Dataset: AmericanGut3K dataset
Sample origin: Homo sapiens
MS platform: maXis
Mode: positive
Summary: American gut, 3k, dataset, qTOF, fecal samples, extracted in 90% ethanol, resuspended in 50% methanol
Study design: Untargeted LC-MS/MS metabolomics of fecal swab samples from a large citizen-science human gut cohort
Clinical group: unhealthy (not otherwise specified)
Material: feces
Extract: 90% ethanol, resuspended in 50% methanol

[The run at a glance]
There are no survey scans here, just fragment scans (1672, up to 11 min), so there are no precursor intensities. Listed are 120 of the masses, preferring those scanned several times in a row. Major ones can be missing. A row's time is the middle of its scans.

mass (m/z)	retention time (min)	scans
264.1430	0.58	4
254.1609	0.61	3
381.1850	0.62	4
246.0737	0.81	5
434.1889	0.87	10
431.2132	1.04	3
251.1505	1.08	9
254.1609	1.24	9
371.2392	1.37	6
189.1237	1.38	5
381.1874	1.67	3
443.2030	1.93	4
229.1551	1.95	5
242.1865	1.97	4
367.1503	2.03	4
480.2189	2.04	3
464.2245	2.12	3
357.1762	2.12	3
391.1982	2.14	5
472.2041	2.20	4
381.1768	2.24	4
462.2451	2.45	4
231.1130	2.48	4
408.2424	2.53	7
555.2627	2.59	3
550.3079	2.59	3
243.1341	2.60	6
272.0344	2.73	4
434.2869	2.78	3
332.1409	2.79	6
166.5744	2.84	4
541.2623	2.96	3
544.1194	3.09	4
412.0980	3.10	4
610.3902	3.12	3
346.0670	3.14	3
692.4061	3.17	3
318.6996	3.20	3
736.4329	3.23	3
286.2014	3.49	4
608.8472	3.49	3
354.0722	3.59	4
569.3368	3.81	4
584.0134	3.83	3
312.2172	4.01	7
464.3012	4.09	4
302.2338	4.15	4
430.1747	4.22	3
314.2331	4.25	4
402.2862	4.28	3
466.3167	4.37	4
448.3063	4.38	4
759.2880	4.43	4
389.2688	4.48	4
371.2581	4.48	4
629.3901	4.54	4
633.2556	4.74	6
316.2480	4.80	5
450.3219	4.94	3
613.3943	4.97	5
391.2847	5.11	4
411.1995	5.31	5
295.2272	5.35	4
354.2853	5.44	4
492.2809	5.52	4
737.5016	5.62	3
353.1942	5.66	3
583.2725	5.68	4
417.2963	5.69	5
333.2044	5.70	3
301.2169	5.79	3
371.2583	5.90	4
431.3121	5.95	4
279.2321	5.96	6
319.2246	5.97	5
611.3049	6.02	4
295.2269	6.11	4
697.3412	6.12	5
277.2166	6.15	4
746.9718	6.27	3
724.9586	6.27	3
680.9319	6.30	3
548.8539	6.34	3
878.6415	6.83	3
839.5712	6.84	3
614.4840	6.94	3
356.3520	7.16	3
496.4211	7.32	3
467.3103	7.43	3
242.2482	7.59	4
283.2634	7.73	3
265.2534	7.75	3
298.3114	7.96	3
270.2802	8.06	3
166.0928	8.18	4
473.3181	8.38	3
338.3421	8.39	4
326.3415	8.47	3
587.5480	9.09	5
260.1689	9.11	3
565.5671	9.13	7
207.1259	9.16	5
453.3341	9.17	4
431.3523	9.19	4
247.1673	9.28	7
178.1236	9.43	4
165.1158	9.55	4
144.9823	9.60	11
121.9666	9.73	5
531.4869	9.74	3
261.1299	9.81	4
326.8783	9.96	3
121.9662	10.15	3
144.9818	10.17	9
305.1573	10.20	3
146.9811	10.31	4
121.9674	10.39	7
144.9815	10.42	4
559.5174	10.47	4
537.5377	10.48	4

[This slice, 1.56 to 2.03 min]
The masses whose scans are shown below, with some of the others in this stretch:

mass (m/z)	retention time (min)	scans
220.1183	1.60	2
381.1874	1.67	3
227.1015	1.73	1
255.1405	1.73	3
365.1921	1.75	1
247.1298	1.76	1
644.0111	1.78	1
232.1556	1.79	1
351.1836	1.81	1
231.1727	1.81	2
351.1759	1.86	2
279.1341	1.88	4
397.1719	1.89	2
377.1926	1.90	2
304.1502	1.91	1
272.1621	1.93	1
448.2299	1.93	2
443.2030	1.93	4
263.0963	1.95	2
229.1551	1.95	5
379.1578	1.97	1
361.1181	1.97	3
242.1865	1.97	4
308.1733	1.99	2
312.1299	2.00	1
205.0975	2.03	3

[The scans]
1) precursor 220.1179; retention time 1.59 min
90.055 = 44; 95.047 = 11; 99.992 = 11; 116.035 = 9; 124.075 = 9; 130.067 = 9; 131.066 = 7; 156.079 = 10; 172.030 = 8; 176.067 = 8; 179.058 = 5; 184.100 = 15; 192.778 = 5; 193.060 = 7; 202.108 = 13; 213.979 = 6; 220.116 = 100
The ion is C9H18NO5+. A better scan would help confirm this.

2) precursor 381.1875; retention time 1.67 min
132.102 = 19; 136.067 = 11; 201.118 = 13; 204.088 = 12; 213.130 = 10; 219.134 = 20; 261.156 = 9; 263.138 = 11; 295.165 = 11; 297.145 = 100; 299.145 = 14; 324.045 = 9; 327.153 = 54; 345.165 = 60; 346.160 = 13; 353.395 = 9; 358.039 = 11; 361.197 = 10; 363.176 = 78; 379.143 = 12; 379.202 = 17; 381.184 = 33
Losses from the precursor: H2O to 363.176, 2 H2O to 345.165, C6H10O5 to 219.134. Fragments with one fitting formula: 132.102 C6H14NO2+. Tentative formulas, best first: C16H33N2O4S2+, score 0.31.

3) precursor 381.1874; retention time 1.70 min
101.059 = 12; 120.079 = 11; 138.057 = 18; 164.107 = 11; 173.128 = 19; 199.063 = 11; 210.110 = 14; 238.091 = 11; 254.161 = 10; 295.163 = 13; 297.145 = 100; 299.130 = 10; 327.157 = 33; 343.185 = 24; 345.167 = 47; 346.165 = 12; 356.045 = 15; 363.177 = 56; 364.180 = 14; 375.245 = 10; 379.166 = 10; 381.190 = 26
Losses from the precursor: H2O to 363.177, 2 H2O to 345.167, 3 H2O to 327.157. Fragments with one fitting formula: 164.107 C10H14NO+. Tentative formulas, best first: C15H29N2O9+, score 0.32.

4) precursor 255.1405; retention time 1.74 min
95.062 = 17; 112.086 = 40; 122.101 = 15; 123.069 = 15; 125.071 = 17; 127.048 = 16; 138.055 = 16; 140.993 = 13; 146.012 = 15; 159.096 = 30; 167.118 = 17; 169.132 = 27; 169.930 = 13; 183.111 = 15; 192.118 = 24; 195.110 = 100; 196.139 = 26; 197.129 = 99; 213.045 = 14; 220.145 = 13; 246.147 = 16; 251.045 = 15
Fragments with one fitting formula: 112.086 C5H10N3+.

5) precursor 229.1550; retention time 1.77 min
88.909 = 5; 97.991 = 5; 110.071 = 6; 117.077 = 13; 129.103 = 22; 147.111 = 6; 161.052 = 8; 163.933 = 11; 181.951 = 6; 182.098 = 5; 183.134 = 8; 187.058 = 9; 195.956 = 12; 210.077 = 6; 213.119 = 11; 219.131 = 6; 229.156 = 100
The ion is C11H21N2O3+. A better scan would help confirm this.

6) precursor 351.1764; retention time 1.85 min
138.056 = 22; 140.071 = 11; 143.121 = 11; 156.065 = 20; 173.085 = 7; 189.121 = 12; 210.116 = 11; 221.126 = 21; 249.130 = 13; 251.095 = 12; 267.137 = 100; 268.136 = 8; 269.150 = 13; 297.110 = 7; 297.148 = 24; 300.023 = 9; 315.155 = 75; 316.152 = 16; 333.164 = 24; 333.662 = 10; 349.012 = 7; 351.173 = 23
Ion formula probably C14H27N2O8+. A better scan would help confirm this.

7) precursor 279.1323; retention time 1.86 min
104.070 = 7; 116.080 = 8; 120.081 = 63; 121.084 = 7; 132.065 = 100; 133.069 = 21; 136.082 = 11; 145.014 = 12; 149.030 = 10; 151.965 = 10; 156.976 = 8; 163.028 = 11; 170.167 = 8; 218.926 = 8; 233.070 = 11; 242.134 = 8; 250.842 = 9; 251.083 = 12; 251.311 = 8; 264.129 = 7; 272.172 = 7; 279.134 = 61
[M+H]+ of C14H18N2O4; a weak lead is tyrosyl-proline, NC(Cc1ccc(O)cc1)C(=O)N1CCCC1C(=O)O or something close to it. Confidence 0.68. Likely class: Carboxylic acids and derivatives. A better scan would help confirm this.
Chance of each structure for C14H18N2O4 [M+H]+:
0.31 tyrosyl-proline, NC(Cc1ccc(O)cc1)C(=O)N1CCCC1C(=O)O
0.69 something else
Assigned peaks:
279.134 = precursor
132.065 = C5H10NO3+ (loss of C9H9NO)
120.081 = C8H10N+ (loss of C6H9NO4)
104.070 = C4H10NO2+ (loss of C10H9NO2)

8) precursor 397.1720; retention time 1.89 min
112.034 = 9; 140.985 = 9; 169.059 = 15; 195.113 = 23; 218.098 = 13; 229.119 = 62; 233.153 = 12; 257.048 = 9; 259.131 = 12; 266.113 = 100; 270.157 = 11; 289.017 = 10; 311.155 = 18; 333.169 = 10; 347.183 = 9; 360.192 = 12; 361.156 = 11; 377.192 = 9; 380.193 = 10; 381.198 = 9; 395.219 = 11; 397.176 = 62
No confident match or formula.

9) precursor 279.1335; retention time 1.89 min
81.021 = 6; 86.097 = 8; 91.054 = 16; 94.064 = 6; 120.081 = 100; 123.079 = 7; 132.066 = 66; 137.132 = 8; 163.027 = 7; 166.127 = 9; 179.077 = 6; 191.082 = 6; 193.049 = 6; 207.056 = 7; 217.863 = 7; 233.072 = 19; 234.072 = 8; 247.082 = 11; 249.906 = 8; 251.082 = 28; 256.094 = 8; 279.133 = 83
Ion formula probably C14H19N2O4+. Confidence 0.58. Likely class: Carboxylic acids and derivatives.
Chance of each structure for C14H18N2O4 [M+H]+:
0.43 NC(Cc1ccccc1)C(=O)N1CC(O)CC1C(=O)O
0.57 something else
Assigned peaks:
279.133 = precursor
193.049 = C10H9O4+ (loss of C4H10N2)
137.132 = C10H17+ (loss of C4H2N2O4)
132.066 = C5H10NO3+ (loss of C9H9NO)
123.079 = C8H11O+ (loss of C6H8N2O3)
120.081 = C8H10N+ (loss of C6H9NO4)
91.054 = C7H7+ (loss of C7H12N2O4)
86.097 = C5H12N+ (loss of C9H7NO4)

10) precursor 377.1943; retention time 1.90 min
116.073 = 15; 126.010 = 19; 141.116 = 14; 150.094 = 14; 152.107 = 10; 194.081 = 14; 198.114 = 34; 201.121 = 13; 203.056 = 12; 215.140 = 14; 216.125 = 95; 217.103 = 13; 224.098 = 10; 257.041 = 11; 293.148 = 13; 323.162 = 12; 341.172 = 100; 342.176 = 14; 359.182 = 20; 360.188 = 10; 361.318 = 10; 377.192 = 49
Losses from the precursor: H2O to 359.182, 2 H2O to 341.172, 3 H2O to 323.162, C6H10O5 to 215.140. Fragments with one fitting formula: 152.107 C9H14NO+.

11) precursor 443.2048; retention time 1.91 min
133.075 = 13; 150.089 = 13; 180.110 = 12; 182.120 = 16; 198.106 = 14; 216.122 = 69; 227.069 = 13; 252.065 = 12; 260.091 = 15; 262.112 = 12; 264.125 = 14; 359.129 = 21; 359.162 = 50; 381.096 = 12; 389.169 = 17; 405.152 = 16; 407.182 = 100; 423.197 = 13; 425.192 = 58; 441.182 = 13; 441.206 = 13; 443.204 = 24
Likely formula C20H30N2O9 ([M+H]+, ion C20H31N2O9+). A better scan would help confirm this. Confidence 0.72.
Chance of each structure for C20H30N2O9 [M+H]+:
0.12 CC(C)C(NCC1(O)OCC(O)C(O)C1O)C(=O)NC(Cc1ccc(O)cc1)C(=O)O
0.06 CC(C)C(NCC(=O)C(O)C(O)C(O)CO)C(=O)NC(Cc1ccc(O)cc1)C(=O)O (in silico)
0.82 something else
Assigned peaks:
443.204 = precursor
425.192 = C20H29N2O8+ (loss of H2O)
407.182 = C20H27N2O7+ (loss of 2 H2O)
389.169 = C20H25N2O6+ (loss of 3 H2O)
264.125 = C17H16N2O+•
227.069 = C14H11O3+
216.122 = C10H18NO4+
133.075 = C8H9N2+

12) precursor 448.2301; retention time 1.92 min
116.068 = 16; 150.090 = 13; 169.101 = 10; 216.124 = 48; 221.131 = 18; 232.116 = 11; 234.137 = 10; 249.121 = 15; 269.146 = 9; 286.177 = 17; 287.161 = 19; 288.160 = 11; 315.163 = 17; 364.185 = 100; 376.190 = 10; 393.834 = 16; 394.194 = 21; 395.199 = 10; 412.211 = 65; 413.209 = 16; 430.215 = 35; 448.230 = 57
Losses from the precursor: C6H10O5 to 286.177. Fragments with one fitting formula: 169.101 C13H13+.

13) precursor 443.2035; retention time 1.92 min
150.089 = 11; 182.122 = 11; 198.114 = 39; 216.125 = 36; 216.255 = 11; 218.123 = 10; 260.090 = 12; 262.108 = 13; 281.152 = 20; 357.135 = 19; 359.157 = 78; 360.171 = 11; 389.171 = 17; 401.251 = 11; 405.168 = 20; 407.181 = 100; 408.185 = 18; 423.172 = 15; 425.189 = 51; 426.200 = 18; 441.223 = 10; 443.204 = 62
Likely formula C20H30N2O9 ([M+H]+, ion C20H31N2O9+). Confidence 0.72.
Chance of each structure for C20H30N2O9 [M+H]+:
0.17 CC(C)C(NCC1(O)OCC(O)C(O)C1O)C(=O)NC(Cc1ccc(O)cc1)C(=O)O
0.08 CC(C)C(NCC(=O)C(O)C(O)C(O)CO)C(=O)NC(Cc1ccc(O)cc1)C(=O)O (in silico)
0.75 something else
Assigned peaks:
443.204 = precursor
426.200 = C20H30N2O8+•
425.189 = C20H29N2O8+ (loss of H2O)
407.181 = C20H27N2O7+ (loss of 2 H2O)
389.171 = C20H25N2O6+ (loss of 3 H2O)
359.157 = C16H25NO8+•
281.152 = C19H21O2+
262.108 = C14H16NO4+ (loss of C6H15NO5)
260.090 = C11H16O7+•
216.125 = C13H16N2O+•
198.114 = C13H14N2+•

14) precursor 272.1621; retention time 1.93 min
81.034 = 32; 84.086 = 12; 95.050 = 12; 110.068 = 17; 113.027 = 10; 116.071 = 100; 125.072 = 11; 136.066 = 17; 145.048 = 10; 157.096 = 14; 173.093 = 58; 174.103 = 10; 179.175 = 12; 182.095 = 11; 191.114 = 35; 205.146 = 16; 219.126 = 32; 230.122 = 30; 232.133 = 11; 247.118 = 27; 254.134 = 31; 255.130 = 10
Fragments with one fitting formula: 125.072 C6H9N2O+, 116.071 C5H10NO2+, 81.034 C5H5O+.

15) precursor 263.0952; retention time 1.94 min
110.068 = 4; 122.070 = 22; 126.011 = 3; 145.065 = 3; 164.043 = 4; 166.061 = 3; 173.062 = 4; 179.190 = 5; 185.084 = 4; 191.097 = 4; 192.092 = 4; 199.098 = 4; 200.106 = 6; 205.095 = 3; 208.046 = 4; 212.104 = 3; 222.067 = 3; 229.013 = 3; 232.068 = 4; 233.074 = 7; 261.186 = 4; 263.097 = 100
Ion formula probably C12H15N4OS+. A better scan would help confirm this.

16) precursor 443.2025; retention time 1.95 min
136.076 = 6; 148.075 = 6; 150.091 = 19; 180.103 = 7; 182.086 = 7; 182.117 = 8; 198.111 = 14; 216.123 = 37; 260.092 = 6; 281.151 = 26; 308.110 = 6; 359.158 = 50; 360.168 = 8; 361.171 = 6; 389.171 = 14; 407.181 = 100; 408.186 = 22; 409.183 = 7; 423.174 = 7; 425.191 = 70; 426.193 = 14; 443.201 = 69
Likely formula C20H30N2O9 ([M+H]+, ion C20H31N2O9+). Confidence 0.76.
Chance of each structure for C20H30N2O9 [M+H]+:
0.17 CC(C)C(NCC1(O)OCC(O)C(O)C1O)C(=O)NC(Cc1ccc(O)cc1)C(=O)O
0.08 CC(C)C(NCC(=O)C(O)C(O)C(O)CO)C(=O)NC(Cc1ccc(O)cc1)C(=O)O (in silico)
0.75 something else
Assigned peaks:
443.201 = precursor
425.191 = C20H29N2O8+ (loss of H2O)
407.181 = C20H27N2O7+ (loss of 2 H2O)
389.171 = C20H25N2O6+ (loss of 3 H2O)
359.158 = C19H23N2O5+
281.151 = C19H21O2+
216.123 = C10H18NO4+
198.111 = C10H16NO3+
182.117 = C10H16NO2+
180.103 = C10H14NO2+
150.091 = C9H12NO+
148.075 = C9H10NO+
136.076 = C8H10NO+

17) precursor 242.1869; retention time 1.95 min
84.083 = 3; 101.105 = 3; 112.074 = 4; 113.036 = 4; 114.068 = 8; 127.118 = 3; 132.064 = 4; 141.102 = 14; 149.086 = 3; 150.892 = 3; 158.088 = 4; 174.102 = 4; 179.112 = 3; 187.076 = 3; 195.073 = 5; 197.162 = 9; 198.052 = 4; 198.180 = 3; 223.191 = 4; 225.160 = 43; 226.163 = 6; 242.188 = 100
Losses from the precursor: NH3 to 225.160. Tentative formulas, best first: C12H24N3O2+, score 0.45.

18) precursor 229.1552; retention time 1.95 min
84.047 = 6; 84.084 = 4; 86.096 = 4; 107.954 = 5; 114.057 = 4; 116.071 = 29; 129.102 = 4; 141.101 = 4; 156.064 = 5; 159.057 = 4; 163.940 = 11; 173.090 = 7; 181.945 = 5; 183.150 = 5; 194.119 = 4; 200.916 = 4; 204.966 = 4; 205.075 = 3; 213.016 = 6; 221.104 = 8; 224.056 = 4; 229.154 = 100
The ion is C11H21N2O3+. A better scan would help confirm this.

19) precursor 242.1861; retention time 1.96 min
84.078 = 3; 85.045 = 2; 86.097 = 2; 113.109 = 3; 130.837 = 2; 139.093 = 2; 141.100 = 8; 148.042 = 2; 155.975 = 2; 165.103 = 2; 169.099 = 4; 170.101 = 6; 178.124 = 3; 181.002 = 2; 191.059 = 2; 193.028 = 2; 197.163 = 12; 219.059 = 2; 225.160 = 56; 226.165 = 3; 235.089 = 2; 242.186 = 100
Likely formula C12H23N3O2 ([M+H]+, ion C12H24N3O2+). A better scan would help confirm this. Confidence 0.71.
Assigned peaks:
242.186 = precursor
225.160 = C12H21N2O2+ (loss of NH3)

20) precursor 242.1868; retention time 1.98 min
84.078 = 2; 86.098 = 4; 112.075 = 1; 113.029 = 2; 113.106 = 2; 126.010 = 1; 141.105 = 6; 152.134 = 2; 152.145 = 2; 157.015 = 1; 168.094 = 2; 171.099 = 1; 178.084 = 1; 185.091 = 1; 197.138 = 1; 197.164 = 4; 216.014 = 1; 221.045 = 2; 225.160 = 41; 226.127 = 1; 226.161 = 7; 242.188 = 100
Losses from the precursor: NH3 to 225.160. Tentative formulas, best first: C12H24N3O2+, score 0.83. If right, neutral C12H23N3O2, [M+H]+. Assuming C12H24N3O2+: peaks explained: 225.160 C12H21N2O2+, 197.164 C11H21N2O+.

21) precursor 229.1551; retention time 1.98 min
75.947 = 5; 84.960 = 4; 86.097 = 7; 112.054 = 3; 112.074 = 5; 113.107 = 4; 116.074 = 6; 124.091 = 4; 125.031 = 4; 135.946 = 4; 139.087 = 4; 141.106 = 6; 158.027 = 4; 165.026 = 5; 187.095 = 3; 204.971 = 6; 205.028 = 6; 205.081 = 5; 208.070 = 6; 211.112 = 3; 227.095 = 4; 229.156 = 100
Ion formula probably C11H21N2O3+. A better scan would help confirm this.

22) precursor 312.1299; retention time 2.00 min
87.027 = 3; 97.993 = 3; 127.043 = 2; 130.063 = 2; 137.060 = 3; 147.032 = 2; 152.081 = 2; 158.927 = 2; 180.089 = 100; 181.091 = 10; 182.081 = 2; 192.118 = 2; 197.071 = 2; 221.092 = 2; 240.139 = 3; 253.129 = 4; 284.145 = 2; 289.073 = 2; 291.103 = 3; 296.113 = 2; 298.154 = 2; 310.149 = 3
Likely formula C12H17N5O5 ([M+H]+, ion C12H18N5O5+). Confidence 0.97. Likely class: Purine nucleosides.
Chance of each structure:
0.26 N2,N2-Dimethylguanosine, CN(C)c1nc2c(ncn2C2OC(CO)C(O)C2O)c(=O)[nH]1 as [M+H]+
0.04 Cn1c(N)nc2c(c1=O)n(C)c[n+]2C1OC(CO)C(O)C1O as [M]+
0.70 something else

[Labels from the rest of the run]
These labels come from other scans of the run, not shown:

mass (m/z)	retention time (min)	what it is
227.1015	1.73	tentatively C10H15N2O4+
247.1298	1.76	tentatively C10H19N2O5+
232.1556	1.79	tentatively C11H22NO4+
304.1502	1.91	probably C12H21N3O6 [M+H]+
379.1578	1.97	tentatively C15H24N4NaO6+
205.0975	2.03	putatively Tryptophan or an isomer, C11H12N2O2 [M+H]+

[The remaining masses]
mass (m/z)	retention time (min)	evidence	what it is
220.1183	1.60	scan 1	probably C9H18NO5+
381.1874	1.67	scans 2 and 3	unknown
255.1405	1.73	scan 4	unknown
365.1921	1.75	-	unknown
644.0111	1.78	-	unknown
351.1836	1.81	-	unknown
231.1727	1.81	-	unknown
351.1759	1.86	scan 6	tentatively C14H27N2O8+
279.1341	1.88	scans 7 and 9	tentatively tyrosyl-proline or an isomer, C14H18N2O4 [M+H]+
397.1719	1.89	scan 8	unknown
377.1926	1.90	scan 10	unknown
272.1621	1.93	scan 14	unknown
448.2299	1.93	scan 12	unknown
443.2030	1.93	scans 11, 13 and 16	probably C20H30N2O9 [M+H]+
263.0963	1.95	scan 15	tentatively C12H15N4OS+
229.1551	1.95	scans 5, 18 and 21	probably C11H21N2O3+
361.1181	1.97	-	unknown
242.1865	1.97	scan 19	probably C12H23N3O2 [M+H]+
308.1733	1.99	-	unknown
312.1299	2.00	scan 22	probably C12H17N5O5 [M+H]+